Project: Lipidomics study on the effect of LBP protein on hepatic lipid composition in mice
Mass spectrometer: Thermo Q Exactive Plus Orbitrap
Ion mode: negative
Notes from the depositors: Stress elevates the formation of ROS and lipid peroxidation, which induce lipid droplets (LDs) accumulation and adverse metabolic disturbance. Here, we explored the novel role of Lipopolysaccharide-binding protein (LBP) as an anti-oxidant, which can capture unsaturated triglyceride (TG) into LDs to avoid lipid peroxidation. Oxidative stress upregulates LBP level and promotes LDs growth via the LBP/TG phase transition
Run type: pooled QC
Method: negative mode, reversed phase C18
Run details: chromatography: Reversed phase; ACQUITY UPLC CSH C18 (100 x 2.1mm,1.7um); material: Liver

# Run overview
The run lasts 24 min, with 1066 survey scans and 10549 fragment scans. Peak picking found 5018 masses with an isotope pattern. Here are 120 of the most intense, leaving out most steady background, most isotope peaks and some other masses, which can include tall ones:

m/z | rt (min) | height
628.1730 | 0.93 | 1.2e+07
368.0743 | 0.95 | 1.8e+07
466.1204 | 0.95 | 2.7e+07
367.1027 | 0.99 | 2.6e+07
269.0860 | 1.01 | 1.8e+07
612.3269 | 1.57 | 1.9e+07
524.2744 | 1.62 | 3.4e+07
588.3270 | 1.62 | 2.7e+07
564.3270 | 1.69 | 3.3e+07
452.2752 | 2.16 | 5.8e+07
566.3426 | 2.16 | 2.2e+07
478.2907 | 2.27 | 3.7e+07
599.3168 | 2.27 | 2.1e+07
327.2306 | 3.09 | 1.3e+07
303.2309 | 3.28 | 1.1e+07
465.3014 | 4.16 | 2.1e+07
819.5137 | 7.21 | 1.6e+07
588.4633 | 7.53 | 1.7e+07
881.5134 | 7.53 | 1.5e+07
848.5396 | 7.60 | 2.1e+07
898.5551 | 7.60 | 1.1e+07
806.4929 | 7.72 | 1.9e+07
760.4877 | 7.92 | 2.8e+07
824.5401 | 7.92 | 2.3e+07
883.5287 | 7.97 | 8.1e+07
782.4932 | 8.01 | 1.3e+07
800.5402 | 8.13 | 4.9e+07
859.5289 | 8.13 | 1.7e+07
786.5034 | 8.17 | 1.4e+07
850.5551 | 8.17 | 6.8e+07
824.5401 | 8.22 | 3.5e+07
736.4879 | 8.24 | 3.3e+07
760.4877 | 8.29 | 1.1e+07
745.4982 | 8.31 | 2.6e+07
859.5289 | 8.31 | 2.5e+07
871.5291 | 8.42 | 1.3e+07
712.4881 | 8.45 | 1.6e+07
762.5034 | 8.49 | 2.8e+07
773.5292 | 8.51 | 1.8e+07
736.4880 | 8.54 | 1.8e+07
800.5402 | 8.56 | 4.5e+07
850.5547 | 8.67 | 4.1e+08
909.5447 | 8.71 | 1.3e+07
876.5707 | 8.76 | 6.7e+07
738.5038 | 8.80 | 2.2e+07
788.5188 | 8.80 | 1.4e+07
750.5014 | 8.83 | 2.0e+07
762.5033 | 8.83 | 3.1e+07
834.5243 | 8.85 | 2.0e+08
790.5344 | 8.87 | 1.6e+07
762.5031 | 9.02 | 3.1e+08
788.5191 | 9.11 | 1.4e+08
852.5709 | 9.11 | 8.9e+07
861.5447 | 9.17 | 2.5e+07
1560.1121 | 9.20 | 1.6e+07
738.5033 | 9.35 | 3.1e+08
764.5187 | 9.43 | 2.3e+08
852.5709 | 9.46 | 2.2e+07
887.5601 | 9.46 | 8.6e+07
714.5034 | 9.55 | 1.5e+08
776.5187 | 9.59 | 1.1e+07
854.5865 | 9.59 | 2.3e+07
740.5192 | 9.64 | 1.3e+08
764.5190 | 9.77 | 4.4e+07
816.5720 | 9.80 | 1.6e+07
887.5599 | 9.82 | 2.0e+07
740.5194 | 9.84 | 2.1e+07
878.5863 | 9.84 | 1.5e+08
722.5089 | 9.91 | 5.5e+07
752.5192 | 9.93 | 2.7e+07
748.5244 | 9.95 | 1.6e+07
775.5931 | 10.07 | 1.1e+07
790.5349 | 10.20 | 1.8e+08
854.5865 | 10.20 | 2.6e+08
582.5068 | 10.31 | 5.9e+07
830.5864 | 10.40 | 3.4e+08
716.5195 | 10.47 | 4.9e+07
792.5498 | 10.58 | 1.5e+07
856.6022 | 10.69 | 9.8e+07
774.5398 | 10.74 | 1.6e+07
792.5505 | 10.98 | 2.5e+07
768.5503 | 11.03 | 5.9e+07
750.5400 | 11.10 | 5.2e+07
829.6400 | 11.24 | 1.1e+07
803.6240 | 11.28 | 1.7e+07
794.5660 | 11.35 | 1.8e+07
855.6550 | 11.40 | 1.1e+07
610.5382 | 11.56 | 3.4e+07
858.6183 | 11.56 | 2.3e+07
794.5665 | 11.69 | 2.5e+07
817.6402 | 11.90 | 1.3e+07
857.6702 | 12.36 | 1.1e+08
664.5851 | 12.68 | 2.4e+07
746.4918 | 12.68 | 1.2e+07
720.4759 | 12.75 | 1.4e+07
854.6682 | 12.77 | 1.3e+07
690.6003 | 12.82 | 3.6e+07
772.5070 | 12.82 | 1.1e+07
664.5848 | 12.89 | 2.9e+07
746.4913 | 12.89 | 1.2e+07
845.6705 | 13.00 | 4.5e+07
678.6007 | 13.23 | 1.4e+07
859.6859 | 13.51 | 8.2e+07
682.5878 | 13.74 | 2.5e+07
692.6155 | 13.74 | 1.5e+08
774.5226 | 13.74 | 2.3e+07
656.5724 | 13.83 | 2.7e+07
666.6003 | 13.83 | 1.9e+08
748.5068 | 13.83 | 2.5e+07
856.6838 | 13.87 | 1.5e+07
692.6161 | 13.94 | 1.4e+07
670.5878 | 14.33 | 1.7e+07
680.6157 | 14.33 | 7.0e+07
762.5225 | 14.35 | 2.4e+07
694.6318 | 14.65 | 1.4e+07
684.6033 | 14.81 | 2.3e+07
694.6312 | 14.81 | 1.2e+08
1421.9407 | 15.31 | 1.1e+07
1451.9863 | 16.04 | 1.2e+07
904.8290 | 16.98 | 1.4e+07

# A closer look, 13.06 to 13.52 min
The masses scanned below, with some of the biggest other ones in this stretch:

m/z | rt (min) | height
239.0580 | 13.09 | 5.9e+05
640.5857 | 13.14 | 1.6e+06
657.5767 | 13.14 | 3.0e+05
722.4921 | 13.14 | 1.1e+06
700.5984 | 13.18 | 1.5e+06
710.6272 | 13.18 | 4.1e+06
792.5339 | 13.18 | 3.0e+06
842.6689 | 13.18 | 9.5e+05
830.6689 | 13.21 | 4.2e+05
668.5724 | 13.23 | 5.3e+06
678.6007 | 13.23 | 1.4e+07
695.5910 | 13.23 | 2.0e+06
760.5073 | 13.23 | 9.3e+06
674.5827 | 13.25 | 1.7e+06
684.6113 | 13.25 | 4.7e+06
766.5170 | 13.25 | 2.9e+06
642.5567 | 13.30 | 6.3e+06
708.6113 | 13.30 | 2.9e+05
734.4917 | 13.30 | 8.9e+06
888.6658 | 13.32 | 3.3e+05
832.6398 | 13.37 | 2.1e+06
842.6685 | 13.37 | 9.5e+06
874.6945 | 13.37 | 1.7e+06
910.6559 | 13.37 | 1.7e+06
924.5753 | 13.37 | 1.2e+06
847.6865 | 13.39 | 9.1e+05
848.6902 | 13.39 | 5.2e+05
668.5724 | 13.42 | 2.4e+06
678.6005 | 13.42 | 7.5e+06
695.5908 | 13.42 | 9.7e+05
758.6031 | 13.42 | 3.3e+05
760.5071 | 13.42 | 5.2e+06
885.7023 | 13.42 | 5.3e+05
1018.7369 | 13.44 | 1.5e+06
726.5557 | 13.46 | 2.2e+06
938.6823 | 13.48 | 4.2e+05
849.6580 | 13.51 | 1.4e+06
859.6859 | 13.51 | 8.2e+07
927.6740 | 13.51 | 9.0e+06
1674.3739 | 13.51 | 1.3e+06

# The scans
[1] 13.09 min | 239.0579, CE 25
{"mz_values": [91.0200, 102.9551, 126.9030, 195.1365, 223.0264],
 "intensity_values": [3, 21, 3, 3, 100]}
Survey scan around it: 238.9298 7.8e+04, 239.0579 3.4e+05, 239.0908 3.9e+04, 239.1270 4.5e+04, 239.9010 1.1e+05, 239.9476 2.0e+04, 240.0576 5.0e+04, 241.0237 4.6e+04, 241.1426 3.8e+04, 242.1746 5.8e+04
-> Tentative formulas, best first: C8H15O6S- 0.64; C11H12ClN2O2- 0.17. The first would be C8H16O6S as [M-H]-.

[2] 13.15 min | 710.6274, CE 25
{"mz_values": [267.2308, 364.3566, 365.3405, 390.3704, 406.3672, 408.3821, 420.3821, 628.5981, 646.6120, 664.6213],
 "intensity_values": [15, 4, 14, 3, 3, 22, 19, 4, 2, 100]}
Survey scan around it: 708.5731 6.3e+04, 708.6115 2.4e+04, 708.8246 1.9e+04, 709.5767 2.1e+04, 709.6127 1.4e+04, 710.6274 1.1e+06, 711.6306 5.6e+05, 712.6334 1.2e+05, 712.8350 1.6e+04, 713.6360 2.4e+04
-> Ion formula C43H84NO6-; adduct and structure open. Class: Sphingolipids.
Peak assignments:
267.2308 = C17H31O2-
365.3405 = C24H45O2-
408.3821 = C26H50NO2-
420.3821 = C27H50NO2-
664.6213 = C42H82NO4- loss of CH2O2

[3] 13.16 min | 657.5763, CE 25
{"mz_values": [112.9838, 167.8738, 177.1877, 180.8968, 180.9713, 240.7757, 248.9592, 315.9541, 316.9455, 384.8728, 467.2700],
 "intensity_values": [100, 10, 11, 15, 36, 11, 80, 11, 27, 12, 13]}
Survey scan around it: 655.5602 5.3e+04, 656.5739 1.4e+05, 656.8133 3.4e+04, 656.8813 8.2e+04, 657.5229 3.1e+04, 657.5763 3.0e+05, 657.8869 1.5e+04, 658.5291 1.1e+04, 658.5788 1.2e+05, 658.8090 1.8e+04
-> Reads as inorganic or metal-containing ion.

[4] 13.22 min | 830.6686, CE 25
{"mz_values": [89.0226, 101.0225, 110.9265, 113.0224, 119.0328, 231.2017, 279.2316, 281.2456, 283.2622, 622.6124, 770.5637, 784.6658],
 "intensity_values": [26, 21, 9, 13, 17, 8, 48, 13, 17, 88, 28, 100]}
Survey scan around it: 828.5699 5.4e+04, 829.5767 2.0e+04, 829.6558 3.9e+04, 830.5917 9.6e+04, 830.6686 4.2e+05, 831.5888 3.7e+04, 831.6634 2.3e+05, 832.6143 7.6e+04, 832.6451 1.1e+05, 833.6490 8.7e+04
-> Ion formula C47H92NO10-; adduct and structure open.

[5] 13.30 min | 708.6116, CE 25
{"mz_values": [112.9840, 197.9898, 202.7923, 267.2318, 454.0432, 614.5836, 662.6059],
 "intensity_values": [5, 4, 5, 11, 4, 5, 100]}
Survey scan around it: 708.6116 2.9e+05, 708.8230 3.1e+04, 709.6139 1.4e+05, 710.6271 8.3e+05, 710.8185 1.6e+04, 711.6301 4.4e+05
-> Ion formula C43H82NO6-; adduct and structure open. Class: Sphingolipids.
Peak assignments:
267.2318 = C17H31O2-
614.5836 = C41H76NO2- loss of C2H6O4
662.6059 = C42H80NO4- loss of CH2O2

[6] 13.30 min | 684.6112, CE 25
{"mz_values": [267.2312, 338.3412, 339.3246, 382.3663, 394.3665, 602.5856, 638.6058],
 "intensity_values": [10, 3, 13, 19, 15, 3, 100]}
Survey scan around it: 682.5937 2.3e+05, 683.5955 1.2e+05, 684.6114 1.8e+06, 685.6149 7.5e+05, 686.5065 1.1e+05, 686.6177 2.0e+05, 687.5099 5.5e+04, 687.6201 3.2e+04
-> Ion formula C41H82NO6-; adduct and structure open. Class: Sphingolipids.
Peak assignments:
267.2312 = C17H31O2-
339.3246 = C22H43O2-
382.3663 = C24H48NO2-
394.3665 = C25H48NO2-
638.6058 = C40H80NO4- loss of CH2O2

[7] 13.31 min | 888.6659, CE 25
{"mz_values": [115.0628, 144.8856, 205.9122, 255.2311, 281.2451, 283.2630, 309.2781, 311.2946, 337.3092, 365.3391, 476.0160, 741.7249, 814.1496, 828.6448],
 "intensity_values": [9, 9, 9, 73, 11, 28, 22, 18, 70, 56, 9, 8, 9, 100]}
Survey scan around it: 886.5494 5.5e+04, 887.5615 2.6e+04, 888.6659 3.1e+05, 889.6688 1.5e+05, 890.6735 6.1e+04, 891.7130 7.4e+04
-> [M+HCOO]- of PC 40:1, C48H94NO8P (rule-based lipid annotation).
Peak assignments:
255.2311 = C16H31O2-
283.2630 = C18H35O2-
309.2781 = C20H37O2-
337.3092 = C22H41O2-
365.3391 = C24H45O2-
828.6448 = C47H91NO8P- loss of C2H4O2

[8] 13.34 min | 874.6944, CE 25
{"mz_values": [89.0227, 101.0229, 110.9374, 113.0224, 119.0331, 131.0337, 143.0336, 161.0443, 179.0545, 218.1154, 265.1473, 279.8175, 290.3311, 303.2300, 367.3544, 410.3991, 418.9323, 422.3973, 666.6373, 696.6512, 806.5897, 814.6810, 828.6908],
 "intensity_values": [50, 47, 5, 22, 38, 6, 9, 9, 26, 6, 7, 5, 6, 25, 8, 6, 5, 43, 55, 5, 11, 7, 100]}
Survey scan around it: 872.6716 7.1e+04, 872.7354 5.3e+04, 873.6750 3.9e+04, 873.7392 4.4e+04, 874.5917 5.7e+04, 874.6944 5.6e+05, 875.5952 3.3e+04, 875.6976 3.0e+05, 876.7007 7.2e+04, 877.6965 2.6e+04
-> Ion formula C49H96NO11-; adduct and structure open.

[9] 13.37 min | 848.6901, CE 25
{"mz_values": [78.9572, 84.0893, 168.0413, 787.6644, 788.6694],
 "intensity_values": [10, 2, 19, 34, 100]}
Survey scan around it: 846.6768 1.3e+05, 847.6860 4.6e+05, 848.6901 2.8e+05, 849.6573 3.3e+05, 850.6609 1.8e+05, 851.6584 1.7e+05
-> Lipid SM 41:0;O2 (C46H95N2O6P, [M+HCOO]-); chains and positions are not fixed. The selected precursor is its M+1 isotope peak.

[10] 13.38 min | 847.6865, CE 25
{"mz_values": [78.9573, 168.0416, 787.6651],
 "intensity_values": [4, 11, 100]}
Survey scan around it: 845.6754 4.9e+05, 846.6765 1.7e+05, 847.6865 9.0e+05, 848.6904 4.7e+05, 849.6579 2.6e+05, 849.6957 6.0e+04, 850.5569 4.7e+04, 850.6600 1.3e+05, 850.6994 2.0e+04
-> sphingomyelin; SM 41:0;O2; C46H95N2O6P; [M+HCOO]-. Only the total of carbons and double bonds is known.
Peak assignments:
168.0416 = C4H11NO4P-
787.6651 = C45H92N2O6P- loss of C2H4O2

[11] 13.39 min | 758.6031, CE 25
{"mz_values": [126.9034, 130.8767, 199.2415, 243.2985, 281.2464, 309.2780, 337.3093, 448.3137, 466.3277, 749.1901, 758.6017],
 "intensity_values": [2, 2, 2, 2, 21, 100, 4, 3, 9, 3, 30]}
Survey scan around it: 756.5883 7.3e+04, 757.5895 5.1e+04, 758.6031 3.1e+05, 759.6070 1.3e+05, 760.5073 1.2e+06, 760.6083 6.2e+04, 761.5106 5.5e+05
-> Ion formula C43H85NO7P-; adduct and structure open. Class: Glycerophospholipids.
Peak assignments:
281.2464 = C18H33O2-
309.2780 = C20H37O2-
466.3277 = C23H49NO6P-
758.6017 = C43H85NO7P- (precursor)

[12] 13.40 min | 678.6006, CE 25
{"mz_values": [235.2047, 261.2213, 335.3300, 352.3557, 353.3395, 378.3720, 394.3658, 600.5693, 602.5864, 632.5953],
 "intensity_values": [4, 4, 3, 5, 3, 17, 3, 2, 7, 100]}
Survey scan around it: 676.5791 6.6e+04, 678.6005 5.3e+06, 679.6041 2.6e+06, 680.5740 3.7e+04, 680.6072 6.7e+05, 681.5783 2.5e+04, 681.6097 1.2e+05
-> Ion formula C42H80NO5-; adduct and structure open.
Peak assignments:
235.2047 = C16H27O-
261.2213 = C18H29O-
352.3557 = C23H46NO-
378.3720 = C25H48NO-
632.5953 = C41H78NO3- loss of CH2O2

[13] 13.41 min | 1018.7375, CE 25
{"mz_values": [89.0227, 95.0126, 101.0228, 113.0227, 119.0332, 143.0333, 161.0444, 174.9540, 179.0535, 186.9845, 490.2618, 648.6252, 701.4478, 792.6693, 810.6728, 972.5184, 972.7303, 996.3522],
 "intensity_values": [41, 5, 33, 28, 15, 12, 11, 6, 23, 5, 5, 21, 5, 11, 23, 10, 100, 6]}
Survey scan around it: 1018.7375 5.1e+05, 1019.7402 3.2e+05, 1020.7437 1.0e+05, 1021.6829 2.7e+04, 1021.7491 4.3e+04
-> Ion formula C55H104NO15-; adduct and structure open. Class: Sphingolipids.
Peak assignments:
95.0126 = C5H3O2-
101.0228 = C4H5O3-
113.0227 = C5H5O3-
119.0332 = C4H7O4-
143.0333 = C6H7O4-
161.0444 = C6H9O5-
490.2618 = C23H40NO10-
648.6252 = C42H82NO3-
972.7303 = C54H102NO13- loss of CH2O2

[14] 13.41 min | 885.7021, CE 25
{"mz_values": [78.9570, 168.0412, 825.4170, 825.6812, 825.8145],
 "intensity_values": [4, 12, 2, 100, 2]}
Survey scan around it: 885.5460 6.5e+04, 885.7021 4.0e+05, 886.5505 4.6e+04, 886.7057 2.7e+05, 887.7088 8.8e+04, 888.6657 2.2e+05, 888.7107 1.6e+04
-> Lipid: SM 44:2;O2 (C49H97N2O6P, [M+HCOO]-).
Peak assignments:
168.0412 = C4H11NO4P-
825.6812 = C48H94N2O6P- loss of C2H4O2

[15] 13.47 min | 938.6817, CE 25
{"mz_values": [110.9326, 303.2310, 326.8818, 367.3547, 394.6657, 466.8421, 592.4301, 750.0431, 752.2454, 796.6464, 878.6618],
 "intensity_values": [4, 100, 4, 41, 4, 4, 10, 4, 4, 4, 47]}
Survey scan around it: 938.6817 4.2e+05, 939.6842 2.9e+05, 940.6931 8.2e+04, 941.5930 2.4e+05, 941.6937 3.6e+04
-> Fragments are those of a phosphatidylcholine. Mass fits PC 20:4_24:0, C52H96NO8P, as [M+HCOO]-. Chain lengths come from the fragments; sn-positions and double-bond positions are open.
Peak assignments:
303.2310 = C20H31O2-
367.3547 = C24H47O2-
592.4301 = C31H63NO7P-

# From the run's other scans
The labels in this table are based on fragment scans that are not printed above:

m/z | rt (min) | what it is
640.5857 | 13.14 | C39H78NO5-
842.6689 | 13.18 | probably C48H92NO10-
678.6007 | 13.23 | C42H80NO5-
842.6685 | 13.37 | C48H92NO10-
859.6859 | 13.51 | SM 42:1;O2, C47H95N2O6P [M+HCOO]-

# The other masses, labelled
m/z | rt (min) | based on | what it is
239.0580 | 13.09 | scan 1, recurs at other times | unknown (perhaps background, or a peak's tail)
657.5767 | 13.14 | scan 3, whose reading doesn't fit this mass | unknown
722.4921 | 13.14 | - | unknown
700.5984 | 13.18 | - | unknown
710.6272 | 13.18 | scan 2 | C43H84NO6-
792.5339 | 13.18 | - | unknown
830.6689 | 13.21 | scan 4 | probably C47H92NO10-
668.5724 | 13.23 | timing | probably [M+Cl]- of the molecule that gives 678.6007 (C41H79NO3)
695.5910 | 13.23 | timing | probably [M+NO3]- of the molecule that gives 678.6007 (C41H79NO3)
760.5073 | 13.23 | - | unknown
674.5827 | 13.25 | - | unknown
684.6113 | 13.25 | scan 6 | C41H82NO6-
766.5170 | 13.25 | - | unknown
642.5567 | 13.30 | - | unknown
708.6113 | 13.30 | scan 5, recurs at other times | C43H82NO6- (perhaps background, or a peak's tail)
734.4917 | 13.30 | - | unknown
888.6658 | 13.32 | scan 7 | PC 40:1, C48H94NO8P [M+HCOO]-
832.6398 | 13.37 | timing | probably [M+Cl]- of the molecule that gives 842.6685 (C47H91NO8)
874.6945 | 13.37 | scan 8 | probably C49H96NO11-
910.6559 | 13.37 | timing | probably [M+HCOO+HCOONa]- of the molecule that gives 842.6685 (C47H91NO8)
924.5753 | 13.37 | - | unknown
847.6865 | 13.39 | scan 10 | SM 41:0;O2, C46H95N2O6P [M+HCOO]-
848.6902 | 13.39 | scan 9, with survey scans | probably an isotope peak of 847.6865
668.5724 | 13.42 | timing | probably [M+Cl]- of the molecule that gives 678.6005 (C41H79NO3)
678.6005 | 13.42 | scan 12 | C42H80NO5-, which with 668.5724 and 695.5908 fits [M+HCOO]- of C41H79NO3
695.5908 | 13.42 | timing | probably [M+NO3]- of the molecule that gives 678.6005 (C41H79NO3)
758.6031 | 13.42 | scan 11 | C43H85NO7P-
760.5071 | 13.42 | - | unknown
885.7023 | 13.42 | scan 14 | SM 44:2;O2, C49H97N2O6P [M+HCOO]-
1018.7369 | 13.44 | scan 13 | C55H104NO15-
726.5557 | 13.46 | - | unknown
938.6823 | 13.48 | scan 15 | PC 20:4_24:0, C52H96NO8P [M+HCOO]-
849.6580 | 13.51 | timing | probably [M+Cl]- of the molecule that gives 859.6859 (SM 42:1;O2)
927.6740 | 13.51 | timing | probably [M+HCOO+HCOONa]- of the molecule that gives 859.6859 (SM 42:1;O2)
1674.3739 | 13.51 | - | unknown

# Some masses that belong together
- At 13.23 min, 3 masses probably come from one molecule, C41H79NO3: 678.6007 [M+HCOO]-, 668.5724 [M+Cl]- and 695.5910 [M+NO3]-.
- At 13.37 min, 3 masses probably come from one molecule, C47H91NO8: 842.6685 [M+HCOO]-, 832.6398 [M+Cl]- and 910.6559 [M+HCOO+HCOONa]-.
- At 13.42 min, 3 masses probably come from one molecule, C41H79NO3: 678.6005 [M+HCOO]-, 668.5724 [M+Cl]- and 695.5908 [M+NO3]-.
- At 13.51 min, 3 masses probably come from one molecule, SM 42:1;O2 (C47H95N2O6P): 859.6859 [M+HCOO]-, 849.6580 [M+Cl]- and 927.6740 [M+HCOO+HCOONa]-.